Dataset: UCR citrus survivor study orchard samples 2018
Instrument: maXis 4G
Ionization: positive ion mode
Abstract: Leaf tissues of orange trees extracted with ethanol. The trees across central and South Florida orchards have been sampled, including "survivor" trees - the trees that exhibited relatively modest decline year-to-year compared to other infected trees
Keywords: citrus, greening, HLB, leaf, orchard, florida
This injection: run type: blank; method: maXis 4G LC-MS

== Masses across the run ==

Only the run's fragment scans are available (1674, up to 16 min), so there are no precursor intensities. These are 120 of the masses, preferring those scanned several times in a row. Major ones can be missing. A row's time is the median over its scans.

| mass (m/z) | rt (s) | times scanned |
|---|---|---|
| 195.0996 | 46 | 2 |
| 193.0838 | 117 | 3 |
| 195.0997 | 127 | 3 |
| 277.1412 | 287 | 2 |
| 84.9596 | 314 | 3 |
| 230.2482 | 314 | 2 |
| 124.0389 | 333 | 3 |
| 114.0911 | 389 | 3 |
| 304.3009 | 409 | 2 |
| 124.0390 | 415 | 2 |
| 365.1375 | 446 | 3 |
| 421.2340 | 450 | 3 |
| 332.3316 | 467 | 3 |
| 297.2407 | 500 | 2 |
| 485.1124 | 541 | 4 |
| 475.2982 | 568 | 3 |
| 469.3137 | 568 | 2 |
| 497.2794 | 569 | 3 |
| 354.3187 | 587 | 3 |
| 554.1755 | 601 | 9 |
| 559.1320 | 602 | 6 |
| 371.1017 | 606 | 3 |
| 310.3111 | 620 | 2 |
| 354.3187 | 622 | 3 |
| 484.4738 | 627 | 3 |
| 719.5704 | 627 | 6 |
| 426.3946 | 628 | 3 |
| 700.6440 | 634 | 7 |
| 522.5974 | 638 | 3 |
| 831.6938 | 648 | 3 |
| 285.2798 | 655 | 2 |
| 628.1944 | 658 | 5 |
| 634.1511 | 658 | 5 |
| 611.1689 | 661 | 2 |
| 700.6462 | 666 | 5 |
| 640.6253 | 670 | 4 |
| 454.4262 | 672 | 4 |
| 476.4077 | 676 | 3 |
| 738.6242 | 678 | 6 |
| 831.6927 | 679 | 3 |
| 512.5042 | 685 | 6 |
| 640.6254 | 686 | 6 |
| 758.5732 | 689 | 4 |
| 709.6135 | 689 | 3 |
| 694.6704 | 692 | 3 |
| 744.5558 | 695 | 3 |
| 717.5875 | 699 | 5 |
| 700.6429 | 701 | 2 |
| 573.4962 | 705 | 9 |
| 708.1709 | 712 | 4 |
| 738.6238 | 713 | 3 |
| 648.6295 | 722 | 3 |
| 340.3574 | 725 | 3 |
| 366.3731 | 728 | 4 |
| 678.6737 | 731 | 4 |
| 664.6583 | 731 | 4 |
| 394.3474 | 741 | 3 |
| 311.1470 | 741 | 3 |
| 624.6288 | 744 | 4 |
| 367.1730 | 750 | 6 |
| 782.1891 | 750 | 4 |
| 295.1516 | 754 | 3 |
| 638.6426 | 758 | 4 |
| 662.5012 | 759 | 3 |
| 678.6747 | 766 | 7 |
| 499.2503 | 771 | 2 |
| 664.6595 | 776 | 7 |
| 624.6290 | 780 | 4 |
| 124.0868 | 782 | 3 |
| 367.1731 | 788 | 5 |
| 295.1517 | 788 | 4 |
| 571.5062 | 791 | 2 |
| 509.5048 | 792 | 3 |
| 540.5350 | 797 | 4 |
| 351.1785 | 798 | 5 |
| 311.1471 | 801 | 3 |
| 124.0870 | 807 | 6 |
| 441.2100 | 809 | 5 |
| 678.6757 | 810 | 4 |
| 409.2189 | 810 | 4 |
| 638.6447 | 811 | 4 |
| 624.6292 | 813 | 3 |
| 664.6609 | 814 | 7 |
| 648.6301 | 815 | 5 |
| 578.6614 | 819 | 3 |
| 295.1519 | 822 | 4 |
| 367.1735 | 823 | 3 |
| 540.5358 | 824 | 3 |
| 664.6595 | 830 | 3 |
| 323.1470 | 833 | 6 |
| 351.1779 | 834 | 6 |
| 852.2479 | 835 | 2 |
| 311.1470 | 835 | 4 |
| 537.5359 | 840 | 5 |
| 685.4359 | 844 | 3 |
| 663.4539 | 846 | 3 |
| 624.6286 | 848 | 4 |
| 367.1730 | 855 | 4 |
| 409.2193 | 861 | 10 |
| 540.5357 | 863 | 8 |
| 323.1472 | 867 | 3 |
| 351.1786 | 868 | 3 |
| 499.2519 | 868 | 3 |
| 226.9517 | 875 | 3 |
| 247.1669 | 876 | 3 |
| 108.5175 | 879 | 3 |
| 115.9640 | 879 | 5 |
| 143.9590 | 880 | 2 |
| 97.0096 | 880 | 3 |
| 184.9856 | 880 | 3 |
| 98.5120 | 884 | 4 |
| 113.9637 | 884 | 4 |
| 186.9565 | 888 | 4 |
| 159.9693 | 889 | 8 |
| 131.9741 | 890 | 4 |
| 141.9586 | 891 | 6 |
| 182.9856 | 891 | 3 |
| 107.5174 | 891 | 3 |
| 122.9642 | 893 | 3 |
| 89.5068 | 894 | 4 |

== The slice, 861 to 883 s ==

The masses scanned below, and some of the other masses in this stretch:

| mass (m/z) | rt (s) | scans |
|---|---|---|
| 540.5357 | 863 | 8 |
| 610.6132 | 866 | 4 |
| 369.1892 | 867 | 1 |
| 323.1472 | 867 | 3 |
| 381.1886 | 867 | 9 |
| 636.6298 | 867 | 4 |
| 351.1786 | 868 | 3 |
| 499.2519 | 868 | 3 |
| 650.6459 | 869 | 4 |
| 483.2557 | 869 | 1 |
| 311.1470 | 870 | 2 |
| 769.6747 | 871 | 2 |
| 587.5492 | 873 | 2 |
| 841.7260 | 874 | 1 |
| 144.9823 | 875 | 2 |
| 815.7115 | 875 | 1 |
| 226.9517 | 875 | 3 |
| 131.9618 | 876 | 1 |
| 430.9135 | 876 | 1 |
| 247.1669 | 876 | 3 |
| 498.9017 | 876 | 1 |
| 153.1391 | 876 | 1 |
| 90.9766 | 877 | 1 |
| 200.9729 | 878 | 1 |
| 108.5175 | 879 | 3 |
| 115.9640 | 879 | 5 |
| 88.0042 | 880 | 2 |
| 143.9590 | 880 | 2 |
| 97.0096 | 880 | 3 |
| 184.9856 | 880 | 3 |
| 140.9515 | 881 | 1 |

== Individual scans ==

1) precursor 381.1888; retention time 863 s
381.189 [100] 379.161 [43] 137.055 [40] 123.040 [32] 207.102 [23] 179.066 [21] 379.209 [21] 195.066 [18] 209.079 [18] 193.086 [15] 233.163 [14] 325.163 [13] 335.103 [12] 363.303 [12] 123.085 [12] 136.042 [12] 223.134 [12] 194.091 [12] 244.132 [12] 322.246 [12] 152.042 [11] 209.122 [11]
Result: Tentative composition C20H29O7+. This scan alone may not settle the call. Some main peaks are unassigned, so the spectrum may be mixed.

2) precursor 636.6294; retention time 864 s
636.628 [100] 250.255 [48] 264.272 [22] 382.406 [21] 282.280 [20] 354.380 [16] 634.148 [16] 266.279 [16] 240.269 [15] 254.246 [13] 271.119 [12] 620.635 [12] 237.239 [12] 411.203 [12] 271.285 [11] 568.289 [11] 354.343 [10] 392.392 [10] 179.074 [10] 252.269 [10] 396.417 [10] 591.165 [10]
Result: Tentative composition C41H82NO3+.

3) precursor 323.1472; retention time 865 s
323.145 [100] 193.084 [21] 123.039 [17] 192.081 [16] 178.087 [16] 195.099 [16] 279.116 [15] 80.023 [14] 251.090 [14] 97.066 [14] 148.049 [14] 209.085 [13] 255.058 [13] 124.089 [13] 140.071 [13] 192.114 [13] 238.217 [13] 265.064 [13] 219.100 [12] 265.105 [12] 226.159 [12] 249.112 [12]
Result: Tentative composition C15H24NaO6+. This scan alone may not settle the call.

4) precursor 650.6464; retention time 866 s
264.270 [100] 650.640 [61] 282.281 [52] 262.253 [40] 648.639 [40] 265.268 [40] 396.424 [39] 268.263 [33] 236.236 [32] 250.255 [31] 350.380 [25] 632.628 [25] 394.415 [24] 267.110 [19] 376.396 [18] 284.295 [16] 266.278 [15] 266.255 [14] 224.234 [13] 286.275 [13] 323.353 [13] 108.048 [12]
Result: Cer 42:1;O2, C42H83NO3, [M+H]+; ceramide by its class-specific fragments.
Annotated peaks:
- m/z 236.236 C16H30N+
- m/z 262.253 C18H32N+
- m/z 264.270 C18H34N+
- m/z 268.263 C17H34NO+
- m/z 284.295 C18H38NO+
- m/z 286.275 C17H36NO2+
- m/z 350.380 C24H48N+

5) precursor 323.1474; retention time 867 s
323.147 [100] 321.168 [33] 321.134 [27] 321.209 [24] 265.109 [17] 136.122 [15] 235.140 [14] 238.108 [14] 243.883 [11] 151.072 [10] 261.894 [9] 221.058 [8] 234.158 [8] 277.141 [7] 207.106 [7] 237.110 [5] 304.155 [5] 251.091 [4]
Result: Tentative composition C15H24NaO6+. This scan alone may not settle the call.

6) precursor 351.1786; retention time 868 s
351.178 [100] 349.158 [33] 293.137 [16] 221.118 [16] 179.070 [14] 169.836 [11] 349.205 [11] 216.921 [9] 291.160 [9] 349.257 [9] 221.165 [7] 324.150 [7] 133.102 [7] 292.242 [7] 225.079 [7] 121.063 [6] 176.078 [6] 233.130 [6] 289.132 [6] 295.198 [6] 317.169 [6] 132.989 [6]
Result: Tentative composition C17H28NaO6+. This scan alone may not settle the call.

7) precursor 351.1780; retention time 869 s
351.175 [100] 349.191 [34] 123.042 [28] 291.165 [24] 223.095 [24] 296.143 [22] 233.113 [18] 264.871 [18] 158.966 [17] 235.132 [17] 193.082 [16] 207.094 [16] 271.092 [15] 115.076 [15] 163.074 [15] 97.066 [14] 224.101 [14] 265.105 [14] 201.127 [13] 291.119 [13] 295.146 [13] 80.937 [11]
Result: Tentative composition C17H28NaO6+. This scan alone may not settle the call.

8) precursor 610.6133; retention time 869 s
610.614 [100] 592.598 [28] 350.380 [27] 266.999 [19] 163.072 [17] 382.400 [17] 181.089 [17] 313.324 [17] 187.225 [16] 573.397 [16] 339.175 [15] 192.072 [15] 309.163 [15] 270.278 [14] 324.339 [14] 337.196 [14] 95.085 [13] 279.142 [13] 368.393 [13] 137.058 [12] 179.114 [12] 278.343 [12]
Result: Tentative composition C39H80NO3+.

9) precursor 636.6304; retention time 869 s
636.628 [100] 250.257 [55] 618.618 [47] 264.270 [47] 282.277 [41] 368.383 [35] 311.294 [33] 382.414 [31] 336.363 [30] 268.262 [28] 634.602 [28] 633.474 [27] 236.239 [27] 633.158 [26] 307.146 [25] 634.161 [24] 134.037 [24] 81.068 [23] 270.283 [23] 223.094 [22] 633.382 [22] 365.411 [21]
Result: Tentative composition C41H82NO3+.

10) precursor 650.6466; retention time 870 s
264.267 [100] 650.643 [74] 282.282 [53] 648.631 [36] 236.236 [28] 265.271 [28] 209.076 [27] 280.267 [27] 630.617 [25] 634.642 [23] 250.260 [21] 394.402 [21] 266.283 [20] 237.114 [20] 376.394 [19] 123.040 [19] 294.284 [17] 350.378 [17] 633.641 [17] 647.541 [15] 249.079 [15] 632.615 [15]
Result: Tentative composition C42H84NO3+.

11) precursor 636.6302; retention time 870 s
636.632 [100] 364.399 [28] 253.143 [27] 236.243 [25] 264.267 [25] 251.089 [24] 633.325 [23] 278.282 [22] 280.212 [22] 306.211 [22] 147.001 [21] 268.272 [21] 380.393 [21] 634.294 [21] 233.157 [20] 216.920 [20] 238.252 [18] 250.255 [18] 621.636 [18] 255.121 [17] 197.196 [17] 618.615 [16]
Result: Level 3: Cer 18:1;O2/23:0 | C41H81NO3 | [M+H]+.
Annotated peaks:
- m/z 238.252 C16H32N+
- m/z 264.267 C18H34N+
- m/z 618.615 C41H80NO2+ loss of H2O
- m/z 636.632 C41H82NO3+ (precursor)

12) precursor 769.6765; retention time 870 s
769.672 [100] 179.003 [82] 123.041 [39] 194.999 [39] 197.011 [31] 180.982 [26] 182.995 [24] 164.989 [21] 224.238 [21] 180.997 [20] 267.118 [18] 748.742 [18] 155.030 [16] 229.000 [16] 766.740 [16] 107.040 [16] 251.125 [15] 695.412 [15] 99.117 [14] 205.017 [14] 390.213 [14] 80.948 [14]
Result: Small ions: 99.117 C7H15+. No formula scored well. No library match.

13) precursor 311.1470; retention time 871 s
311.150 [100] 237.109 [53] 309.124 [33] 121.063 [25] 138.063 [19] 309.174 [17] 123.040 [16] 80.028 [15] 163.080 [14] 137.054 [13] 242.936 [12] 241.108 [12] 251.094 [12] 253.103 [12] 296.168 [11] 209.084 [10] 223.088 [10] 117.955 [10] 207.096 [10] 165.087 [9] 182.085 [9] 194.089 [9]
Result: No formula scored well. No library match.

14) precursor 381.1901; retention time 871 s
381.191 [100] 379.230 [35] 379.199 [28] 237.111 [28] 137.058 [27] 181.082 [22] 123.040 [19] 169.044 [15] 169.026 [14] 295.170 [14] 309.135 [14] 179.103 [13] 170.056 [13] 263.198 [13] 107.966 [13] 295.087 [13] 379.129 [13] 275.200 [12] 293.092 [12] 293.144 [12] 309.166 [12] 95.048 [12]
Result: Tentative composition C20H29O7+. This scan alone may not settle the call. Some main peaks are unassigned, so the spectrum may be mixed.

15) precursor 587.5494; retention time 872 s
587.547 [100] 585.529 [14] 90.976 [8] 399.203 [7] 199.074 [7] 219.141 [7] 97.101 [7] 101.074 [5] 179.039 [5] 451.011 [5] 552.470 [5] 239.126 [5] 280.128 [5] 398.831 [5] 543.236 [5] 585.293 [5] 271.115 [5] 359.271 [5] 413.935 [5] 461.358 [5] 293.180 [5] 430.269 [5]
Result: The ion is C36H72N2NaO2+. Another ion of the same compound would help confirm this.

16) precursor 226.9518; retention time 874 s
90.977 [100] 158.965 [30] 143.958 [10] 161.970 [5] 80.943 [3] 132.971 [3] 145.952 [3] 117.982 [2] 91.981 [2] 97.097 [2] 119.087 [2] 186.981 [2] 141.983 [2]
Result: Reads as salt cluster ion. (p = 0.80)

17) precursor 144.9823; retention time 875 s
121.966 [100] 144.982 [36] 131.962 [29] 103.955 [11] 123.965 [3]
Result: Tentative composition C5H2N2NaS+. The call may need more than this one scan. Some main peaks are unassigned, so the spectrum may be mixed.

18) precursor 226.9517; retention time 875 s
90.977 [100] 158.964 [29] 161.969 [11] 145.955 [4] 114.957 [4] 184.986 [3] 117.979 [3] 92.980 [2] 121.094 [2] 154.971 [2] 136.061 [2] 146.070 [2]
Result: Reads as salt cluster ion. (p = 0.80)

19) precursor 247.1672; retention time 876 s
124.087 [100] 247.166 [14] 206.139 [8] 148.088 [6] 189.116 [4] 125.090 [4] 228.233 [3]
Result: The ion is C12H19N6+. This scan alone may not settle the call. (p = 0.95).
Annotated peaks:
- m/z 124.087 C6H10N3+
- m/z 206.139 C10H16N5+ loss of C2H3N
- m/z 247.166 C12H19N6+ (precursor)

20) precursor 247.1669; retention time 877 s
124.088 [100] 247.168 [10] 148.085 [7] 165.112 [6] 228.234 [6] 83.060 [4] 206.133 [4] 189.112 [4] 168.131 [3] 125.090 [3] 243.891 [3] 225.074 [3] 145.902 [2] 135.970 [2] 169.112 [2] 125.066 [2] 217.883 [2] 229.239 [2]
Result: The ion is C12H19N6+. This scan alone may not settle the call. (p = 0.95).
Annotated peaks:
- m/z 83.060 C4H7N2+
- m/z 124.088 C6H10N3+
- m/z 247.168 C12H19N6+ (precursor)

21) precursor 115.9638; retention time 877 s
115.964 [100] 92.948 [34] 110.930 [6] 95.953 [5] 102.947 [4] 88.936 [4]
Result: Reads as inorganic or metal-containing ion. (p = 0.65)

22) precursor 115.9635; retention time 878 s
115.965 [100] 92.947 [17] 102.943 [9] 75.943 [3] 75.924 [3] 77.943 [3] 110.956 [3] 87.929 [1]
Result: Reads as inorganic or metal-containing ion. (p = 0.80)

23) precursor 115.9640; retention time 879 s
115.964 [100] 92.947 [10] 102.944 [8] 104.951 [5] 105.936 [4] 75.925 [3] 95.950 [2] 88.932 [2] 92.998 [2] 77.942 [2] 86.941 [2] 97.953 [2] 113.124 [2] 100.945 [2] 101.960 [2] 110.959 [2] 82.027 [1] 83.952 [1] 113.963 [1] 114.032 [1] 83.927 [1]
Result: Reads as inorganic or metal-containing ion. (p = 0.65)

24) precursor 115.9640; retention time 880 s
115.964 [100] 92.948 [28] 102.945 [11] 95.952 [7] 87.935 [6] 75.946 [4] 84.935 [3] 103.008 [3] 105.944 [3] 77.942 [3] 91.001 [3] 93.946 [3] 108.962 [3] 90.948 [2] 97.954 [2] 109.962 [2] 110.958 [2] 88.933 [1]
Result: Reads as inorganic or metal-containing ion. (p = 0.65)

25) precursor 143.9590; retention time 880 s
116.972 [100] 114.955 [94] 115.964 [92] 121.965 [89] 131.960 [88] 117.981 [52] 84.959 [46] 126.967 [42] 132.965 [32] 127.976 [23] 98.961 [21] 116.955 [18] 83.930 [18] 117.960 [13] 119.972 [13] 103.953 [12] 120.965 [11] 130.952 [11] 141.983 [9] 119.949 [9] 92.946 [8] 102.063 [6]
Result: Reads as inorganic or metal-containing ion. (p = 0.80)

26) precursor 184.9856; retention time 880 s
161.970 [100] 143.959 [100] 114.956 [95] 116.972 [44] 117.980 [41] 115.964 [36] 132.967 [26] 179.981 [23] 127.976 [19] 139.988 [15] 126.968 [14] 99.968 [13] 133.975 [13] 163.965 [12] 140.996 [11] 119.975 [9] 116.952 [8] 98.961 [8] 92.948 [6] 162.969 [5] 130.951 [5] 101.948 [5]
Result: Reads as inorganic or metal-containing ion. (p = 0.80)

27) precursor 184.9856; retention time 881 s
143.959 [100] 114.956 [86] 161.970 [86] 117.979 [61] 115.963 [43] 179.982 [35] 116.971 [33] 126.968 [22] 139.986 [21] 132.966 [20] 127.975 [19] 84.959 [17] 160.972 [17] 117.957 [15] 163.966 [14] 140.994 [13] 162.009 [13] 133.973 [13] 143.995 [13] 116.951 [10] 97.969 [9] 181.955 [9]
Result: Reads as inorganic or metal-containing ion. (p = 0.80)

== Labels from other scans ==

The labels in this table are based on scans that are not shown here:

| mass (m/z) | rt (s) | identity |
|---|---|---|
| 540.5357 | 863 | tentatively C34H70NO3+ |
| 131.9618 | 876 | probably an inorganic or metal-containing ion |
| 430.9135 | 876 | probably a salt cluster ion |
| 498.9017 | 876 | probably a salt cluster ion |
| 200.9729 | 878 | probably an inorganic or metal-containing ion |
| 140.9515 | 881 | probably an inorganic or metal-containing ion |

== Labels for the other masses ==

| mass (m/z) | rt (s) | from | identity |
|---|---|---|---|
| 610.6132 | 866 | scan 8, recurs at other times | tentatively C39H80NO3+ (perhaps background, or a peak's tail) |
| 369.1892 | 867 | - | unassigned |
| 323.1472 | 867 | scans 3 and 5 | tentatively C15H24NaO6+ |
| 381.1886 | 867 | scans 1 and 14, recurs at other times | tentatively C20H29O7+ (the spectrum may be mixed) (perhaps background, or a peak's tail) |
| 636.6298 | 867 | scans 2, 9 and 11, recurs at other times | Cer 18:1;O2/23:0, C41H81NO3 [M+H]+ (perhaps background, or a peak's tail) |
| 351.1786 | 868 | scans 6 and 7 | tentatively C17H28NaO6+ |
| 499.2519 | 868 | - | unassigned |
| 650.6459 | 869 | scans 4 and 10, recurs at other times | Cer 42:1;O2, C42H83NO3 [M+H]+ (perhaps background, or a peak's tail) |
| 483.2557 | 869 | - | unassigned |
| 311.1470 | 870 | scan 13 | unassigned |
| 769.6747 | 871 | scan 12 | unassigned |
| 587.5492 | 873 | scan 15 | probably C36H72N2NaO2+ |
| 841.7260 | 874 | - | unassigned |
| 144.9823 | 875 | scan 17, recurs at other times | tentatively C5H2N2NaS+ (the spectrum may be mixed) (perhaps background, or a peak's tail) |
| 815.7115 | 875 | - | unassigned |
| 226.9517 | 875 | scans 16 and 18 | probably a salt cluster ion |
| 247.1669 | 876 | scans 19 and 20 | probably C12H19N6+ |
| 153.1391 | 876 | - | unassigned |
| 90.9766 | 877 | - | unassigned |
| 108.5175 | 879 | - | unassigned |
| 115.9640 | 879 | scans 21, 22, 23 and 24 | probably an inorganic or metal-containing ion |
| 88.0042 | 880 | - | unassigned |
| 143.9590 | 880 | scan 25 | probably an inorganic or metal-containing ion |
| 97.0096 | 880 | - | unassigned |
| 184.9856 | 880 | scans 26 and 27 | probably an inorganic or metal-containing ion |